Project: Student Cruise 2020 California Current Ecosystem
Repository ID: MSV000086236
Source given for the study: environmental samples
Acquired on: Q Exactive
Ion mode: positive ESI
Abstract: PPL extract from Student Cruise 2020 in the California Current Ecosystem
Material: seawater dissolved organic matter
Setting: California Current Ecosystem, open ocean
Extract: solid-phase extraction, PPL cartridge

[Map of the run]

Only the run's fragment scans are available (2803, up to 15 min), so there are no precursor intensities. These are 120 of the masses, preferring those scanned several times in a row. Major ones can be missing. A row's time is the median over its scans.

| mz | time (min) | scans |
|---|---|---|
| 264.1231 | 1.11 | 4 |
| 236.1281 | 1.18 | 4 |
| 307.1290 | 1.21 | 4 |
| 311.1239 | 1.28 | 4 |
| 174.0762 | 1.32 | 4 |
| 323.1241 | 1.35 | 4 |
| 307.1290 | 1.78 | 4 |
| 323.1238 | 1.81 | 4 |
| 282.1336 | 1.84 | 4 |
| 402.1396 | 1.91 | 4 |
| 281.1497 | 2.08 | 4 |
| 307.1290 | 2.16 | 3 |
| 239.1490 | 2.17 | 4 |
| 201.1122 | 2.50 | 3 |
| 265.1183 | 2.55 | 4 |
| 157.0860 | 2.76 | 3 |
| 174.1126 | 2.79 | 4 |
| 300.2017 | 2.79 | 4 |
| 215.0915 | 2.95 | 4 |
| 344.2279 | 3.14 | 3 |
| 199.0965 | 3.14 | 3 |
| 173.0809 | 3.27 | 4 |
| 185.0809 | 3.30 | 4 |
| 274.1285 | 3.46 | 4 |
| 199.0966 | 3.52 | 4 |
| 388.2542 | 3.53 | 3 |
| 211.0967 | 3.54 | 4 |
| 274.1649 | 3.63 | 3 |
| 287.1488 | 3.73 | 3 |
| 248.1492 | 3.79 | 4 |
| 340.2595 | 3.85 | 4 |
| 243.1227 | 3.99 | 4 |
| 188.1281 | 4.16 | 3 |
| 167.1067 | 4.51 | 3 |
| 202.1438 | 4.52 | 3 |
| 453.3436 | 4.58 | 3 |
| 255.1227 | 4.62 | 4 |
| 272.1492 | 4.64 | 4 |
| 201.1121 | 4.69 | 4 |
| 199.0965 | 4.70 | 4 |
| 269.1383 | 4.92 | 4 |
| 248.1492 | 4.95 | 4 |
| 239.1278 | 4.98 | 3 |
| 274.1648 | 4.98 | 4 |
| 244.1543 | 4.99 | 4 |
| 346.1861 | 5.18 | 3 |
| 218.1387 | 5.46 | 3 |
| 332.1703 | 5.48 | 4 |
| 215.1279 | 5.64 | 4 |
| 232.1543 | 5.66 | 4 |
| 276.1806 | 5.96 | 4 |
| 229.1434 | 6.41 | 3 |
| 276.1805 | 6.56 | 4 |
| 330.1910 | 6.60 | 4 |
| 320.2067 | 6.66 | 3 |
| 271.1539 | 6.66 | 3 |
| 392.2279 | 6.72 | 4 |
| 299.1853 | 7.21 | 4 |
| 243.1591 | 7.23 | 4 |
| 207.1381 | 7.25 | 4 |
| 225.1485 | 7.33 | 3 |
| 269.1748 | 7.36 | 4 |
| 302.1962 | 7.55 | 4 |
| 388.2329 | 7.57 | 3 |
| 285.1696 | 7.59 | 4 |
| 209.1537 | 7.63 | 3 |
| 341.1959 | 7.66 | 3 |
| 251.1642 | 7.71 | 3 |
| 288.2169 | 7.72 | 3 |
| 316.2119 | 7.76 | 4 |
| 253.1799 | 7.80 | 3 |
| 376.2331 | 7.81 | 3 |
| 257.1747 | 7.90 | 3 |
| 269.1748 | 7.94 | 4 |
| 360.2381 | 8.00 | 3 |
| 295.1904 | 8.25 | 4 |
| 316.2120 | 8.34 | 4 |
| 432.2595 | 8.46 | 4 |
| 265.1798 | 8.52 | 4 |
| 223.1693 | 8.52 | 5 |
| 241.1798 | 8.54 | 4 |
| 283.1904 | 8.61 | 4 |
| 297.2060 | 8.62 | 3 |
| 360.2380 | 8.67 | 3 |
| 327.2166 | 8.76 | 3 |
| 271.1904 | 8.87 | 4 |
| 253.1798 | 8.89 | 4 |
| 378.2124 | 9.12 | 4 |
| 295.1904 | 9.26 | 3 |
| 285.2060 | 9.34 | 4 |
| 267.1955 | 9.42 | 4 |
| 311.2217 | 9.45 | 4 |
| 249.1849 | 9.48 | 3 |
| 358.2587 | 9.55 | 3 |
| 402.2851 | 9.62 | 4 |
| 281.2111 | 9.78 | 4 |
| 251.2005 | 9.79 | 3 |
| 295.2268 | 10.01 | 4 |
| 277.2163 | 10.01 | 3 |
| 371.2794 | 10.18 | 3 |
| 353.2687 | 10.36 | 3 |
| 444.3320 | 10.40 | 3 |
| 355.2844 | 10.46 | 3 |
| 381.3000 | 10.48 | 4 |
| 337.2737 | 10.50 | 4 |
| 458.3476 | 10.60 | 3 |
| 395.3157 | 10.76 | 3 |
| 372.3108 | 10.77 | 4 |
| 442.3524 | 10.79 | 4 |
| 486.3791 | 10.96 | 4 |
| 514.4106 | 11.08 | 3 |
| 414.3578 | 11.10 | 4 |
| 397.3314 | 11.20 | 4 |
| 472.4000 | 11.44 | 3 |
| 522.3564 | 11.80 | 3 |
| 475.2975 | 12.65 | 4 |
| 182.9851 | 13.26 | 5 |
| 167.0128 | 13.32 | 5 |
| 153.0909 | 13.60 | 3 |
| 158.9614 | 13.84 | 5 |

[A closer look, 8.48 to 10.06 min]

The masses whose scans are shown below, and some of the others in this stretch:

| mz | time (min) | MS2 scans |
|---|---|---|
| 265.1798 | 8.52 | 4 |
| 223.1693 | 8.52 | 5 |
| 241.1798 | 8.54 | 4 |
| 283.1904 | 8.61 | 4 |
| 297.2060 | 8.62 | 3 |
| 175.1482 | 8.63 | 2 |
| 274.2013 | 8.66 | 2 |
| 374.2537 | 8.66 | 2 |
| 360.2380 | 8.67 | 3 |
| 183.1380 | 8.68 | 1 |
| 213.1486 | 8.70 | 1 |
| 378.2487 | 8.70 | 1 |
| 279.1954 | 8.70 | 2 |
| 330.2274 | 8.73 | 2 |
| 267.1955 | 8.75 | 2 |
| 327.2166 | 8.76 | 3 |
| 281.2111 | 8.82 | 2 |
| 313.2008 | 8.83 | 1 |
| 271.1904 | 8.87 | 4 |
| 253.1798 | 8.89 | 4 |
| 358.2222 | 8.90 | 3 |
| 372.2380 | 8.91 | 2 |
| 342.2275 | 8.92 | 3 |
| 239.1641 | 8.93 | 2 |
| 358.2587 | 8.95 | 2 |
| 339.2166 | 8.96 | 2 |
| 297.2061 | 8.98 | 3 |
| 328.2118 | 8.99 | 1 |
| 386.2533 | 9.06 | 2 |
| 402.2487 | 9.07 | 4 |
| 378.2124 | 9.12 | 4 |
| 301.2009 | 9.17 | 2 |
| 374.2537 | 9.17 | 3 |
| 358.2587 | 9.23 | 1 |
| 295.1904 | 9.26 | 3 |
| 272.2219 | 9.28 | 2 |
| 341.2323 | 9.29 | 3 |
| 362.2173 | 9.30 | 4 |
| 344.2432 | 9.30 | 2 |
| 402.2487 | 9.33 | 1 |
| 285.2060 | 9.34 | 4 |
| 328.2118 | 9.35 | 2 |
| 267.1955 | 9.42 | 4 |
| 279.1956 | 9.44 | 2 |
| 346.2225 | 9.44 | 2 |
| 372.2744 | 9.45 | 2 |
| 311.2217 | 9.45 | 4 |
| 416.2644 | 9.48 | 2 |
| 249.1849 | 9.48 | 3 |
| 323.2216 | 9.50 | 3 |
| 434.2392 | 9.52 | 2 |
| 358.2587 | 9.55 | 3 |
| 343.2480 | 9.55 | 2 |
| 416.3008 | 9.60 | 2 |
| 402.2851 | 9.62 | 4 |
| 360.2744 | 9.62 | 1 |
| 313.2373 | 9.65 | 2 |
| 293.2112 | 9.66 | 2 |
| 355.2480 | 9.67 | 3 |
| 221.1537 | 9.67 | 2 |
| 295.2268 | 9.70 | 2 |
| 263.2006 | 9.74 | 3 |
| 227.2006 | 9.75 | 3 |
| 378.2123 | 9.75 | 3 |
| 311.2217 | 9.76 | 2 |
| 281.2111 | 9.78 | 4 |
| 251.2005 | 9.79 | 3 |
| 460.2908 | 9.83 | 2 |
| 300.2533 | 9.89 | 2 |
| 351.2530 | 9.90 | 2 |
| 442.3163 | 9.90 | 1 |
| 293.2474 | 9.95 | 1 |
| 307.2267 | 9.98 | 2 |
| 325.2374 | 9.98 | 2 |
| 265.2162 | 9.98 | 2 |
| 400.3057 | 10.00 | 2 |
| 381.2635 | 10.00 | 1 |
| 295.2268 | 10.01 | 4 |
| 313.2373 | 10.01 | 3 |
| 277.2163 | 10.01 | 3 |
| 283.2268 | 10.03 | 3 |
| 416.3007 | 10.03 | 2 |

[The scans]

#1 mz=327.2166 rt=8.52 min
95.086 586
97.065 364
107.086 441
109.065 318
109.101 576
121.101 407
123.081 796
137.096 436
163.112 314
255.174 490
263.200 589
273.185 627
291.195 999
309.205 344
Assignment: Likely formula C18H30O5 ([M+H]+, ion C18H31O5+).
Annotated peaks:
m/z 273.185 C18H25O2+ (3 H2O lost)
m/z 263.200 C17H27O2+ (CH2O2 + H2O lost)
m/z 255.174 C18H23O+
m/z 163.112 C11H15O+
m/z 109.101 C8H13+
m/z 109.065 C7H9O+
m/z 107.086 C8H11+
m/z 97.065 C6H9O+
m/z 95.086 C7H11+

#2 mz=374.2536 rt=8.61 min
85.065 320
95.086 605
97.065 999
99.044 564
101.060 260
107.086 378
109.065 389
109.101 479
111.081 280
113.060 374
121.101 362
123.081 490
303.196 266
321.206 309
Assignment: Likely formula C19H32O6 ([M+NH4]+, ion C19H36NO6+).
Annotated peaks:
m/z 321.206 C19H29O4+ (2 H2O + NH3 lost)
m/z 303.196 C19H27O3+
m/z 113.060 C6H9O2+
m/z 111.081 C7H11O+
m/z 109.101 C8H13+
m/z 109.065 C7H9O+
m/z 107.086 C8H11+
m/z 101.060 C5H9O2+
m/z 99.044 C5H7O2+
m/z 97.065 C6H9O+
m/z 95.086 C7H11+
m/z 85.065 C5H9O+

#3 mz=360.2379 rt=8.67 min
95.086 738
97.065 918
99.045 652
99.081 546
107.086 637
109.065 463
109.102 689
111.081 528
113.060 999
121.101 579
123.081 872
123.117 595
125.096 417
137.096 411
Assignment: Composition C18H34NO6+; not identified further.
Annotated peaks:
m/z 113.060 C6H9O2+
m/z 111.081 C7H11O+
m/z 109.102 C8H13+
m/z 109.065 C7H9O+
m/z 107.086 C8H11+
m/z 99.081 C6H11O+
m/z 99.045 C5H7O2+
m/z 97.065 C6H9O+
m/z 95.086 C7H11+

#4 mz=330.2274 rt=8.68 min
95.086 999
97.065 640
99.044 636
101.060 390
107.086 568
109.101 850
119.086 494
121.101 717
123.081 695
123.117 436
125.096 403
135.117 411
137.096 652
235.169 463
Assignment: Composition C17H32NO5+; not identified further.
Annotated peaks:
m/z 235.169 C15H23O2+
m/z 119.086 C9H11+
m/z 109.101 C8H13+
m/z 107.086 C8H11+
m/z 101.060 C5H9O2+
m/z 99.044 C5H7O2+
m/z 97.065 C6H9O+
m/z 95.086 C7H11+

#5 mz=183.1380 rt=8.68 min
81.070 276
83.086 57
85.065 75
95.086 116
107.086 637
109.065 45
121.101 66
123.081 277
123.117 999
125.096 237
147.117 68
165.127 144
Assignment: Composition C11H19O2+; not identified further.
Annotated peaks:
m/z 165.127 C11H17O+ (H2O lost)
m/z 109.065 C7H9O+ (C4H10O lost)
m/z 107.086 C8H11+ (C3H8O2 lost)
m/z 95.086 C7H11+ (C4H8O2 lost)
m/z 85.065 C5H9O+ (C6H10O lost)
m/z 83.086 C6H11+
m/z 81.070 C6H9+

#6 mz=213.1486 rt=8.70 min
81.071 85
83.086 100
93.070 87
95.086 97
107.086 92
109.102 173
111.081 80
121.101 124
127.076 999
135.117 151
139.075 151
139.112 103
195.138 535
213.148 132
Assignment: Likely formula C12H20O3 ([M+H]+, ion C12H21O3+).
Annotated peaks:
m/z 213.148 C12H21O3+ (precursor)
m/z 195.138 C12H19O2+ (H2O lost)
m/z 139.112 C9H15O+ (C3H6O2 lost)
m/z 127.076 C7H11O2+ (C5H10O lost)
m/z 111.081 C7H11O+
m/z 109.102 C8H13+
m/z 107.086 C8H11+
m/z 95.086 C7H11+
m/z 93.070 C7H9+
m/z 83.086 C6H11+
m/z 81.071 C6H9+

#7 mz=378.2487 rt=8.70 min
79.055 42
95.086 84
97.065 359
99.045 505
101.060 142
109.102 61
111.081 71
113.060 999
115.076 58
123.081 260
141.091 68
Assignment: Composition C18H36NO7+; not identified further. This ion alone may not settle the call.
Annotated peaks:
m/z 141.091 C8H13O2+
m/z 115.076 C6H11O2+
m/z 113.060 C6H9O2+
m/z 111.081 C7H11O+
m/z 109.102 C8H13+
m/z 101.060 C5H9O2+
m/z 99.045 C5H7O2+
m/z 97.065 C6H9O+
m/z 95.086 C7H11+
m/z 79.055 C6H7+

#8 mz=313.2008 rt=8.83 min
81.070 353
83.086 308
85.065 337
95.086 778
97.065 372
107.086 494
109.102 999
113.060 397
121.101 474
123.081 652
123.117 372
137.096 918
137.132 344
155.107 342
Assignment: Tentative composition C17H29O5+. This ion alone may not settle the call.
Annotated peaks:
m/z 155.107 C9H15O2+
m/z 137.132 C10H17+
m/z 113.060 C6H9O2+
m/z 109.102 C8H13+
m/z 107.086 C8H11+
m/z 97.065 C6H9O+
m/z 95.086 C7H11+
m/z 85.065 C5H9O+
m/z 83.086 C6H11+
m/z 81.070 C6H9+

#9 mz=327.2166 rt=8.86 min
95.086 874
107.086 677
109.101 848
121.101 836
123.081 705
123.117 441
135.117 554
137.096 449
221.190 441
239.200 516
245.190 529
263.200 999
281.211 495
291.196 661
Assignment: Likely formula C18H30O5 ([M+H]+, ion C18H31O5+).
Annotated peaks:
m/z 291.196 C18H27O3+ (2 H2O lost)
m/z 263.200 C17H27O2+ (CH2O2 + H2O lost)
m/z 245.190 C17H25O+
m/z 239.200 C15H27O2+ (C3H4O3 lost)
m/z 221.190 C15H25O+
m/z 109.101 C8H13+
m/z 107.086 C8H11+
m/z 95.086 C7H11+

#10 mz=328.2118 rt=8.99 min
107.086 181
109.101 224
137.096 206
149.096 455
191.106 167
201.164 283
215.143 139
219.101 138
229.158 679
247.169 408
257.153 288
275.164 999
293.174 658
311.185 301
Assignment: Likely formula C17H26O5 ([M+NH4]+, ion C17H30NO5+).

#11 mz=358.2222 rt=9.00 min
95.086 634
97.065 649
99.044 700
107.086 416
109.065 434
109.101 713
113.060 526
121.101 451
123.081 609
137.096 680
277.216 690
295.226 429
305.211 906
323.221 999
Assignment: Likely formula C18H28O6 ([M+NH4]+, ion C18H32NO6+).
Annotated peaks:
m/z 113.060 C6H9O2+
m/z 109.101 C8H13+
m/z 109.065 C7H9O+
m/z 107.086 C8H11+
m/z 99.044 C5H7O2+
m/z 97.065 C6H9O+
m/z 95.086 C7H11+

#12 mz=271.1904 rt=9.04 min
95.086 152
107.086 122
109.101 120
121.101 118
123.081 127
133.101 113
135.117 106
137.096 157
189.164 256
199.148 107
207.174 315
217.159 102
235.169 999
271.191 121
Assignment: Likely formula C15H26O4 ([M+H]+, ion C15H27O4+). Likely class: Fatty Acyls.
Annotated peaks:
m/z 271.191 C15H27O4+ (precursor)
m/z 235.169 C15H23O2+ (2 H2O lost)
m/z 217.159 C15H21O+ (3 H2O lost)
m/z 207.174 C14H23O+ (CH2O2 + H2O lost)
m/z 199.148 C15H19+
m/z 189.164 C14H21+
m/z 109.101 C8H13+
m/z 107.086 C8H11+
m/z 95.086 C7H11+

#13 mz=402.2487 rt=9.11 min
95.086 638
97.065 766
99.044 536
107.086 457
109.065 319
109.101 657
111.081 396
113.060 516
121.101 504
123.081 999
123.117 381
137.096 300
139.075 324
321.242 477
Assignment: Tentative composition C20H36NO7+.
Annotated peaks:
m/z 113.060 C6H9O2+
m/z 111.081 C7H11O+
m/z 109.101 C8H13+
m/z 109.065 C7H9O+
m/z 107.086 C8H11+
m/z 99.044 C5H7O2+
m/z 97.065 C6H9O+
m/z 95.086 C7H11+

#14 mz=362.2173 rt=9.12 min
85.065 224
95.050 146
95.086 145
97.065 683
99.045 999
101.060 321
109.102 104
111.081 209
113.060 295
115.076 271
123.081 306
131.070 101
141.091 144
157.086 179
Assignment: Likely formula C17H28O7 ([M+NH4]+, ion C17H32NO7+).
Annotated peaks:
m/z 157.086 C8H13O3+
m/z 141.091 C8H13O2+
m/z 131.070 C6H11O3+
m/z 115.076 C6H11O2+
m/z 113.060 C6H9O2+
m/z 111.081 C7H11O+
m/z 109.102 C8H13+
m/z 101.060 C5H9O2+
m/z 99.045 C5H7O2+
m/z 97.065 C6H9O+
m/z 95.086 C7H11+
m/z 95.050 C6H7O+
m/z 85.065 C5H9O+

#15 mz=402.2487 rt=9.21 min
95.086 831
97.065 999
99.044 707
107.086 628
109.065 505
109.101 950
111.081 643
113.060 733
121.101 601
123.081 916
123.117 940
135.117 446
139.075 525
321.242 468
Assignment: Tentative composition C20H36NO7+. This scan alone may not settle the call.
Annotated peaks:
m/z 113.060 C6H9O2+
m/z 111.081 C7H11O+
m/z 109.101 C8H13+
m/z 109.065 C7H9O+
m/z 107.086 C8H11+
m/z 99.044 C5H7O2+
m/z 97.065 C6H9O+
m/z 95.086 C7H11+

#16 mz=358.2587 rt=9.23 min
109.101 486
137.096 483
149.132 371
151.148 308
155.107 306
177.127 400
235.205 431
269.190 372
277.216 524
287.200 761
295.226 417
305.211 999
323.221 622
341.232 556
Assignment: Likely formula C19H32O5 ([M+NH4]+, ion C19H36NO5+).
Annotated peaks:
m/z 269.190 C19H25O+
m/z 235.205 C16H27O+
m/z 177.127 C12H17O+
m/z 155.107 C9H15O2+
m/z 151.148 C11H19+
m/z 149.132 C11H17+
m/z 109.101 C8H13+

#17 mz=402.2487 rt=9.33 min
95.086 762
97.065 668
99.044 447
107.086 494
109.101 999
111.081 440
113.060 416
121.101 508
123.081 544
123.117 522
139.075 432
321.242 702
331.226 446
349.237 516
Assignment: Tentative composition C20H36NO7+. This scan alone may not settle the call.
Annotated peaks:
m/z 113.060 C6H9O2+
m/z 111.081 C7H11O+
m/z 109.101 C8H13+
m/z 107.086 C8H11+
m/z 99.044 C5H7O2+
m/z 97.065 C6H9O+
m/z 95.086 C7H11+

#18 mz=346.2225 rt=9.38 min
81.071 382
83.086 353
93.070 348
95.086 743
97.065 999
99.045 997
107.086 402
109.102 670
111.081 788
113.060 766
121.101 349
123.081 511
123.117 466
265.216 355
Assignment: Likely formula C17H28O6 ([M+NH4]+, ion C17H32NO6+).
Annotated peaks:
m/z 113.060 C6H9O2+
m/z 111.081 C7H11O+
m/z 109.102 C8H13+
m/z 107.086 C8H11+
m/z 99.045 C5H7O2+
m/z 97.065 C6H9O+
m/z 95.086 C7H11+
m/z 93.070 C7H9+
m/z 83.086 C6H11+
m/z 81.071 C6H9+

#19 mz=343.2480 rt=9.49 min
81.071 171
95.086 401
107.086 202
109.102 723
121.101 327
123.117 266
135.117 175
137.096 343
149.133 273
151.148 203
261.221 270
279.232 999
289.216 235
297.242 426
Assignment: Likely formula C19H34O5 ([M+H]+, ion C19H35O5+).
Annotated peaks:
m/z 297.242 C18H33O3+ (CH2O2 lost)
m/z 289.216 C19H29O2+ (3 H2O lost)
m/z 261.221 C18H29O+
m/z 151.148 C11H19+
m/z 149.133 C11H17+
m/z 109.102 C8H13+
m/z 107.086 C8H11+
m/z 95.086 C7H11+
m/z 81.071 C6H9+

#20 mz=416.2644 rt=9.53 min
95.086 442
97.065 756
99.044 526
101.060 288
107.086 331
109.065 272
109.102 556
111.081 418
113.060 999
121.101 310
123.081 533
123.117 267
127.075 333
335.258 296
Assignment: Likely formula C21H34O7 ([M+NH4]+, ion C21H38NO7+).
Annotated peaks:
m/z 127.075 C7H11O2+
m/z 113.060 C6H9O2+
m/z 111.081 C7H11O+
m/z 109.102 C8H13+
m/z 109.065 C7H9O+
m/z 107.086 C8H11+
m/z 101.060 C5H9O2+
m/z 99.044 C5H7O2+
m/z 97.065 C6H9O+
m/z 95.086 C7H11+

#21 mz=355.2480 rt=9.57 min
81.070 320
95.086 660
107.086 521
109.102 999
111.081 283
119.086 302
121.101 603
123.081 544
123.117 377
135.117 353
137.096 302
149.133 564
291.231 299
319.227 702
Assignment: Likely formula C20H34O5 ([M+H]+, ion C20H35O5+).
Annotated peaks:
m/z 149.133 C11H17+
m/z 119.086 C9H11+
m/z 111.081 C7H11O+
m/z 109.102 C8H13+
m/z 107.086 C8H11+
m/z 95.086 C7H11+
m/z 81.070 C6H9+

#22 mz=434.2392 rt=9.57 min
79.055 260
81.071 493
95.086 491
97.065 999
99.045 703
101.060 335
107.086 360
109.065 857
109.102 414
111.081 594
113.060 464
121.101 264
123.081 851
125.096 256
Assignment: Tentative composition C20H36NO9+.
Annotated peaks:
m/z 113.060 C6H9O2+
m/z 111.081 C7H11O+
m/z 109.102 C8H13+
m/z 109.065 C7H9O+
m/z 107.086 C8H11+
m/z 101.060 C5H9O2+
m/z 99.045 C5H7O2+
m/z 97.065 C6H9O+
m/z 95.086 C7H11+
m/z 81.071 C6H9+
m/z 79.055 C6H7+

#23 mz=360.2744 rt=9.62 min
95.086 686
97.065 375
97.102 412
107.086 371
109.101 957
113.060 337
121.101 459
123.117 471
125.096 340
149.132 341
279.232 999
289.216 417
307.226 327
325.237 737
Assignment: Appears at about the same time as scan 19, and together they fit one molecule, C19H34O5, as [M+H]+ there and [M+NH4]+ here. That would make the ion C19H38NO5+.
Ranked candidates for C19H34O5 [M+NH4]+:
2,2,14,14-tetramethyl-8-oxopentadecanedioic acid, CC(C)(CCCCCC(=O)CCCCCC(C)(C)C(=O)O)C(=O)O: 14%
2-oxononadecanedioic acid, O=C(O)CCCCCCCCCCCCCCCCC(=O)C(=O)O: 5%
14-formyloxy-2,2,14-trimethyl-8-oxopentadecanoic acid, CC(C)(CCCCCC(=O)CCCCCC(C)(C)C(=O)O)OC=O: 5%
O=C(O)CCCCCCCCCCCCC(=O)CCCCC(=O)O (in silico): 4%
none of these: 72%
Annotated peaks:
m/z 149.132 C11H17+
m/z 113.060 C6H9O2+
m/z 109.101 C8H13+
m/z 107.086 C8H11+
m/z 97.102 C7H13+
m/z 97.065 C6H9O+
m/z 95.086 C7H11+

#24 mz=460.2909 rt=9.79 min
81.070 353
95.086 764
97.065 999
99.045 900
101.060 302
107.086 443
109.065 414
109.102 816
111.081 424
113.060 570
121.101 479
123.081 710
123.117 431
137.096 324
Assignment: Likely formula C23H38O8 ([M+NH4]+, ion C23H42NO8+).
Annotated peaks:
m/z 113.060 C6H9O2+
m/z 111.081 C7H11O+
m/z 109.102 C8H13+
m/z 109.065 C7H9O+
m/z 107.086 C8H11+
m/z 101.060 C5H9O2+
m/z 99.045 C5H7O2+
m/z 97.065 C6H9O+
m/z 95.086 C7H11+
m/z 81.070 C6H9+

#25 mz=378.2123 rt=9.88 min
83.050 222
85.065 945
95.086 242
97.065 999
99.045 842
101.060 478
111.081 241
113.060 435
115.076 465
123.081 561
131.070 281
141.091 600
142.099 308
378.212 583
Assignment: Tentative composition C17H32NO8+. This scan alone may not settle the call.
Annotated peaks:
m/z 378.212 C17H32NO8+ (precursor)
m/z 141.091 C8H13O2+
m/z 131.070 C6H11O3+
m/z 115.076 C6H11O2+
m/z 113.060 C6H9O2+
m/z 111.081 C7H11O+
m/z 101.060 C5H9O2+
m/z 99.045 C5H7O2+
m/z 97.065 C6H9O+
m/z 95.086 C7H11+
m/z 85.065 C5H9O+
m/z 83.050 C5H7O+

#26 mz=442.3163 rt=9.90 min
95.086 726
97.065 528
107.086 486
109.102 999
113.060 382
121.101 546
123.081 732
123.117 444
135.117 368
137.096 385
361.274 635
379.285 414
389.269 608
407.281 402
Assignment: Likely formula C24H40O6 ([M+NH4]+, ion C24H44NO6+).
Annotated peaks:
m/z 407.281 C24H39O5+ (H2O + NH3 lost)
m/z 379.285 C23H39O4+ (CH5NO2 lost)
m/z 361.274 C23H37O3+
m/z 113.060 C6H9O2+
m/z 109.102 C8H13+
m/z 107.086 C8H11+
m/z 97.065 C6H9O+
m/z 95.086 C7H11+

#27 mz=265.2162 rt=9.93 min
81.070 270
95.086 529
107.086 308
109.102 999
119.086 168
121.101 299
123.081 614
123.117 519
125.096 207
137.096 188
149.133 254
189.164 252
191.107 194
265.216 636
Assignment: Composition C17H29O2+; not identified further.
Annotated peaks:
m/z 265.216 C17H29O2+ (precursor)
m/z 189.164 C14H21+ (C3H8O2 lost)
m/z 149.133 C11H17+
m/z 119.086 C9H11+
m/z 109.102 C8H13+
m/z 107.086 C8H11+
m/z 95.086 C7H11+
m/z 81.070 C6H9+

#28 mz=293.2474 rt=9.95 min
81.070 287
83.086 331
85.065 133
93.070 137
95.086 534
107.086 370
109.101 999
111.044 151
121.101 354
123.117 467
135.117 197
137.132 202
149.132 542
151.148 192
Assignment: Composition C19H33O2+; not identified further. Likely class: Fatty Acyls.
Annotated peaks:
m/z 151.148 C11H19+
m/z 149.132 C11H17+
m/z 137.132 C10H17+
m/z 111.044 C6H7O2+
m/z 109.101 C8H13+
m/z 107.086 C8H11+
m/z 95.086 C7H11+
m/z 93.070 C7H9+
m/z 85.065 C5H9O+
m/z 83.086 C6H11+
m/z 81.070 C6H9+

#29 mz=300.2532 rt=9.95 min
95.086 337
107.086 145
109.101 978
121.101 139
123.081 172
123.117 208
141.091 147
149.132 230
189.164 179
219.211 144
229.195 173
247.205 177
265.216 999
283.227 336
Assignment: Likely formula C17H30O3 ([M+NH4]+, ion C17H34NO3+).
Annotated peaks:
m/z 265.216 C17H29O2+ (H2O + NH3 lost)
m/z 247.205 C17H27O+ (2 H2O + NH3 lost)
m/z 229.195 C17H25+
m/z 219.211 C16H27+
m/z 189.164 C14H21+
m/z 149.132 C11H17+
m/z 141.091 C8H13O2+
m/z 109.101 C8H13+
m/z 107.086 C8H11+
m/z 95.086 C7H11+

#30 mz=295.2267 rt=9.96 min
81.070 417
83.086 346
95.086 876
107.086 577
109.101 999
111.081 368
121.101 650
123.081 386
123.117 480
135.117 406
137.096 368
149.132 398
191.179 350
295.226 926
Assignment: Composition C18H31O3+; not identified further.
Annotated peaks:
m/z 295.226 C18H31O3+ (precursor)
m/z 191.179 C14H23+
m/z 149.132 C11H17+
m/z 111.081 C7H11O+
m/z 109.101 C8H13+
m/z 107.086 C8H11+
m/z 95.086 C7H11+
m/z 83.086 C6H11+
m/z 81.070 C6H9+

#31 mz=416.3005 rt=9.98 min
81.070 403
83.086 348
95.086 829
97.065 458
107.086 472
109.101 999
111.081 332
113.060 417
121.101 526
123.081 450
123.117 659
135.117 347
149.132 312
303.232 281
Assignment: Composition C22H42NO6+; not identified further.
Annotated peaks:
m/z 149.132 C11H17+
m/z 113.060 C6H9O2+
m/z 111.081 C7H11O+
m/z 109.101 C8H13+
m/z 107.086 C8H11+
m/z 97.065 C6H9O+
m/z 95.086 C7H11+
m/z 83.086 C6H11+
m/z 81.070 C6H9+

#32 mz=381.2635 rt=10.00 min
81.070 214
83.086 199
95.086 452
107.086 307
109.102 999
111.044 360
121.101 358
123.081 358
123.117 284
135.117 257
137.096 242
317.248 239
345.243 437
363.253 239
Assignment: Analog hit: Muronic acid | C=C1C(=O)OC(CCCCCCCCCCCCCC(C)=O)C1C(=O)O | [M+H]+ | delta +14.0157 | +CH2. Formula C22H36O5, [M+H]+. The link is tentative.
Annotated peaks:
m/z 363.253 C22H35O4+ (H2O lost)
m/z 345.243 C22H33O3+ (2 H2O lost)
m/z 317.248 C21H33O2+ (CH2O2 + H2O lost)
m/z 109.102 C8H13+
m/z 107.086 C8H11+
m/z 95.086 C7H11+
m/z 83.086 C6H11+
m/z 81.070 C6H9+

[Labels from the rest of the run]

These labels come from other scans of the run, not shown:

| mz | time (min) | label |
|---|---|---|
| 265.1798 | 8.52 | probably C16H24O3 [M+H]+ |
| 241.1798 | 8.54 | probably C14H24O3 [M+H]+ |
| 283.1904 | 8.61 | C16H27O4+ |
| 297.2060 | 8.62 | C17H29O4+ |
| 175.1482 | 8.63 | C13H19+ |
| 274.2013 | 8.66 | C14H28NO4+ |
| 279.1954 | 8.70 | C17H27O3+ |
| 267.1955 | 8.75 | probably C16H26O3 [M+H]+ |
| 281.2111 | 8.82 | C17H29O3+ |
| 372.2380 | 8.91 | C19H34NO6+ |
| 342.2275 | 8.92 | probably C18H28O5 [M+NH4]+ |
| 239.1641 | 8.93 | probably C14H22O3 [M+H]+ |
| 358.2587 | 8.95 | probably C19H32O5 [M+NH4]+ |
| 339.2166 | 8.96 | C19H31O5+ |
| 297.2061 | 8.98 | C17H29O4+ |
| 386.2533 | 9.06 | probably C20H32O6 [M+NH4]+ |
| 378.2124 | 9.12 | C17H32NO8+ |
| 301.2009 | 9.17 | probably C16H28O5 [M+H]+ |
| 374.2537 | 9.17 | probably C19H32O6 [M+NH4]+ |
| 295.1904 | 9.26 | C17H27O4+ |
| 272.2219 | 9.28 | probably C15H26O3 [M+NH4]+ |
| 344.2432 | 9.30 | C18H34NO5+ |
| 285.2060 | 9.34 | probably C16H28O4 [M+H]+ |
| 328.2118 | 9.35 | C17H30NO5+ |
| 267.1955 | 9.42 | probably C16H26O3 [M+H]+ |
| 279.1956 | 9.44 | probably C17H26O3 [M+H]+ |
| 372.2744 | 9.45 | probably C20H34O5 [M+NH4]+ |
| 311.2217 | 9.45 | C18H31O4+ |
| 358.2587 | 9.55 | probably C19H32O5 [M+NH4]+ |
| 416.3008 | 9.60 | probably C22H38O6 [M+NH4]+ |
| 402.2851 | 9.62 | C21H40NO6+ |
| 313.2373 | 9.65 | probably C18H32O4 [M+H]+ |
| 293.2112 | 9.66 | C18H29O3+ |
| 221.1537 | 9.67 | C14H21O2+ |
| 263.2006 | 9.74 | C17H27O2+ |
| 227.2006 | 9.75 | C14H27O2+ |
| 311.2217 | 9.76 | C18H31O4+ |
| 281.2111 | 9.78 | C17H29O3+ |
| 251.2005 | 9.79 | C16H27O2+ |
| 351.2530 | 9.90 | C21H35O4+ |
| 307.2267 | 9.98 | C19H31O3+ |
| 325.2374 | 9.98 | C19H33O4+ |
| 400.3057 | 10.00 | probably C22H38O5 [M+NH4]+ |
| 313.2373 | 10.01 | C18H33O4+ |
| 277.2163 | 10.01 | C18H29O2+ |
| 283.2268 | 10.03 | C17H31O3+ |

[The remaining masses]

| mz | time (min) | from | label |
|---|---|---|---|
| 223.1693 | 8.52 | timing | probably [M+H-H2O]+ of the molecule that gives 241.1798 (C14H24O3) |
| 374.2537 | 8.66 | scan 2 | probably C19H32O6 [M+NH4]+ |
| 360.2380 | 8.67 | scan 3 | C18H34NO6+, in a PEG-type series, so probably a contaminant |
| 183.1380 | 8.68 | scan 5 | C11H19O2+ |
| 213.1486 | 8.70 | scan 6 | probably C12H20O3 [M+H]+ |
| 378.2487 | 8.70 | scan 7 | probably C18H36NO7+ |
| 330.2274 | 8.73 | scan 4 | C17H32NO5+ |
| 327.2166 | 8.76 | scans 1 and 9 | probably C18H30O5 [M+H]+ |
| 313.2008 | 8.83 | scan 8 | tentatively C17H29O5+ |
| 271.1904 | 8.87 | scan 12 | probably C15H26O4 [M+H]+ |
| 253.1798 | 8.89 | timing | probably [M+H-H2O]+ of the molecule that gives 271.1904 (C15H26O4) |
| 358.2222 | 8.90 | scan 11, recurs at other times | probably C18H28O6 [M+NH4]+ (perhaps background, or a peak's tail) |
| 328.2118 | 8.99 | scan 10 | probably C17H26O5 [M+NH4]+ |
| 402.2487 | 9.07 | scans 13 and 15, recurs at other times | tentatively C20H36NO7+ (perhaps background, or a peak's tail) |
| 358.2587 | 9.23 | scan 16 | probably C19H32O5 [M+NH4]+ |
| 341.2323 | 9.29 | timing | probably [M+H]+ of the molecule that gives 358.2587 (C19H32O5) |
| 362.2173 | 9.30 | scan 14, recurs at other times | probably C17H28O7 [M+NH4]+ (perhaps background, or a peak's tail) |
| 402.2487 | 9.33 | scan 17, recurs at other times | tentatively C20H36NO7+ (perhaps background, or a peak's tail) |
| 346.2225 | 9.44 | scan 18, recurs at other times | probably C17H28O6 [M+NH4]+ (perhaps background, or a peak's tail) |
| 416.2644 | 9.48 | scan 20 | probably C21H34O7 [M+NH4]+ |
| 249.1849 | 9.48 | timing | probably [M+H-H2O]+ of the molecule that gives 267.1955 (C16H26O3) |
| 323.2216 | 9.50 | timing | probably [M+H-H2O]+ of the molecule that gives 358.2587 (C19H32O5) |
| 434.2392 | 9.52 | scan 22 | tentatively C20H36NO9+ |
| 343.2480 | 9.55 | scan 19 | probably C19H34O5 [M+H]+ |
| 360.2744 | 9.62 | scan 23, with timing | probably [M+NH4]+ of the molecule that gives 343.2480 (C19H34O5) |
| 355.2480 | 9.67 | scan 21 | probably C20H34O5 [M+H]+ |
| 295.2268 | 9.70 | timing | probably [M+H-H2O]+ of the molecule that gives 313.2373 (C18H32O4) |
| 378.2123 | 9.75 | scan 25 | tentatively C17H32NO8+ |
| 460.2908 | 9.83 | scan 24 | probably C23H38O8 [M+NH4]+ |
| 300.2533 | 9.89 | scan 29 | probably C17H30O3 [M+NH4]+ |
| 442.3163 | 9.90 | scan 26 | probably C24H40O6 [M+NH4]+ |
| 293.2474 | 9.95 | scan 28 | C19H33O2+ |
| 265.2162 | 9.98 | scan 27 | C17H29O2+ |
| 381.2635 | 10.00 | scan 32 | probably C22H36O5 [M+H]+ |
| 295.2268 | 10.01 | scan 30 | C18H31O3+ |
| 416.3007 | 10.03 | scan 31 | C22H42NO6+ |

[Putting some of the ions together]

- At 8.54 min, 2 masses probably come from one molecule, C14H24O3: 241.1798 [M+H]+ and 223.1693 [M+H-H2O]+.
- At 8.87 min, 2 masses probably come from one molecule, C15H26O4: 271.1904 [M+H]+ and 253.1798 [M+H-H2O]+.
- At 9.23 min, 2 masses probably come from one molecule, C19H32O5: 358.2587 [M+NH4]+ and 341.2323 [M+H]+.
- At 9.42 min, 2 masses probably come from one molecule, C16H26O3: 267.1955 [M+H]+ and 249.1849 [M+H-H2O]+.
- At 9.55 min, 2 masses probably come from one molecule, C19H32O5: 358.2587 [M+NH4]+ and 323.2216 [M+H-H2O]+.
- At 9.55 min, 2 masses probably come from one molecule, C19H34O5: 343.2480 [M+H]+ and 360.2744 [M+NH4]+.
- At 9.65 min, 2 masses probably come from one molecule, C18H32O4: 313.2373 [M+H]+ and 295.2268 [M+H-H2O]+.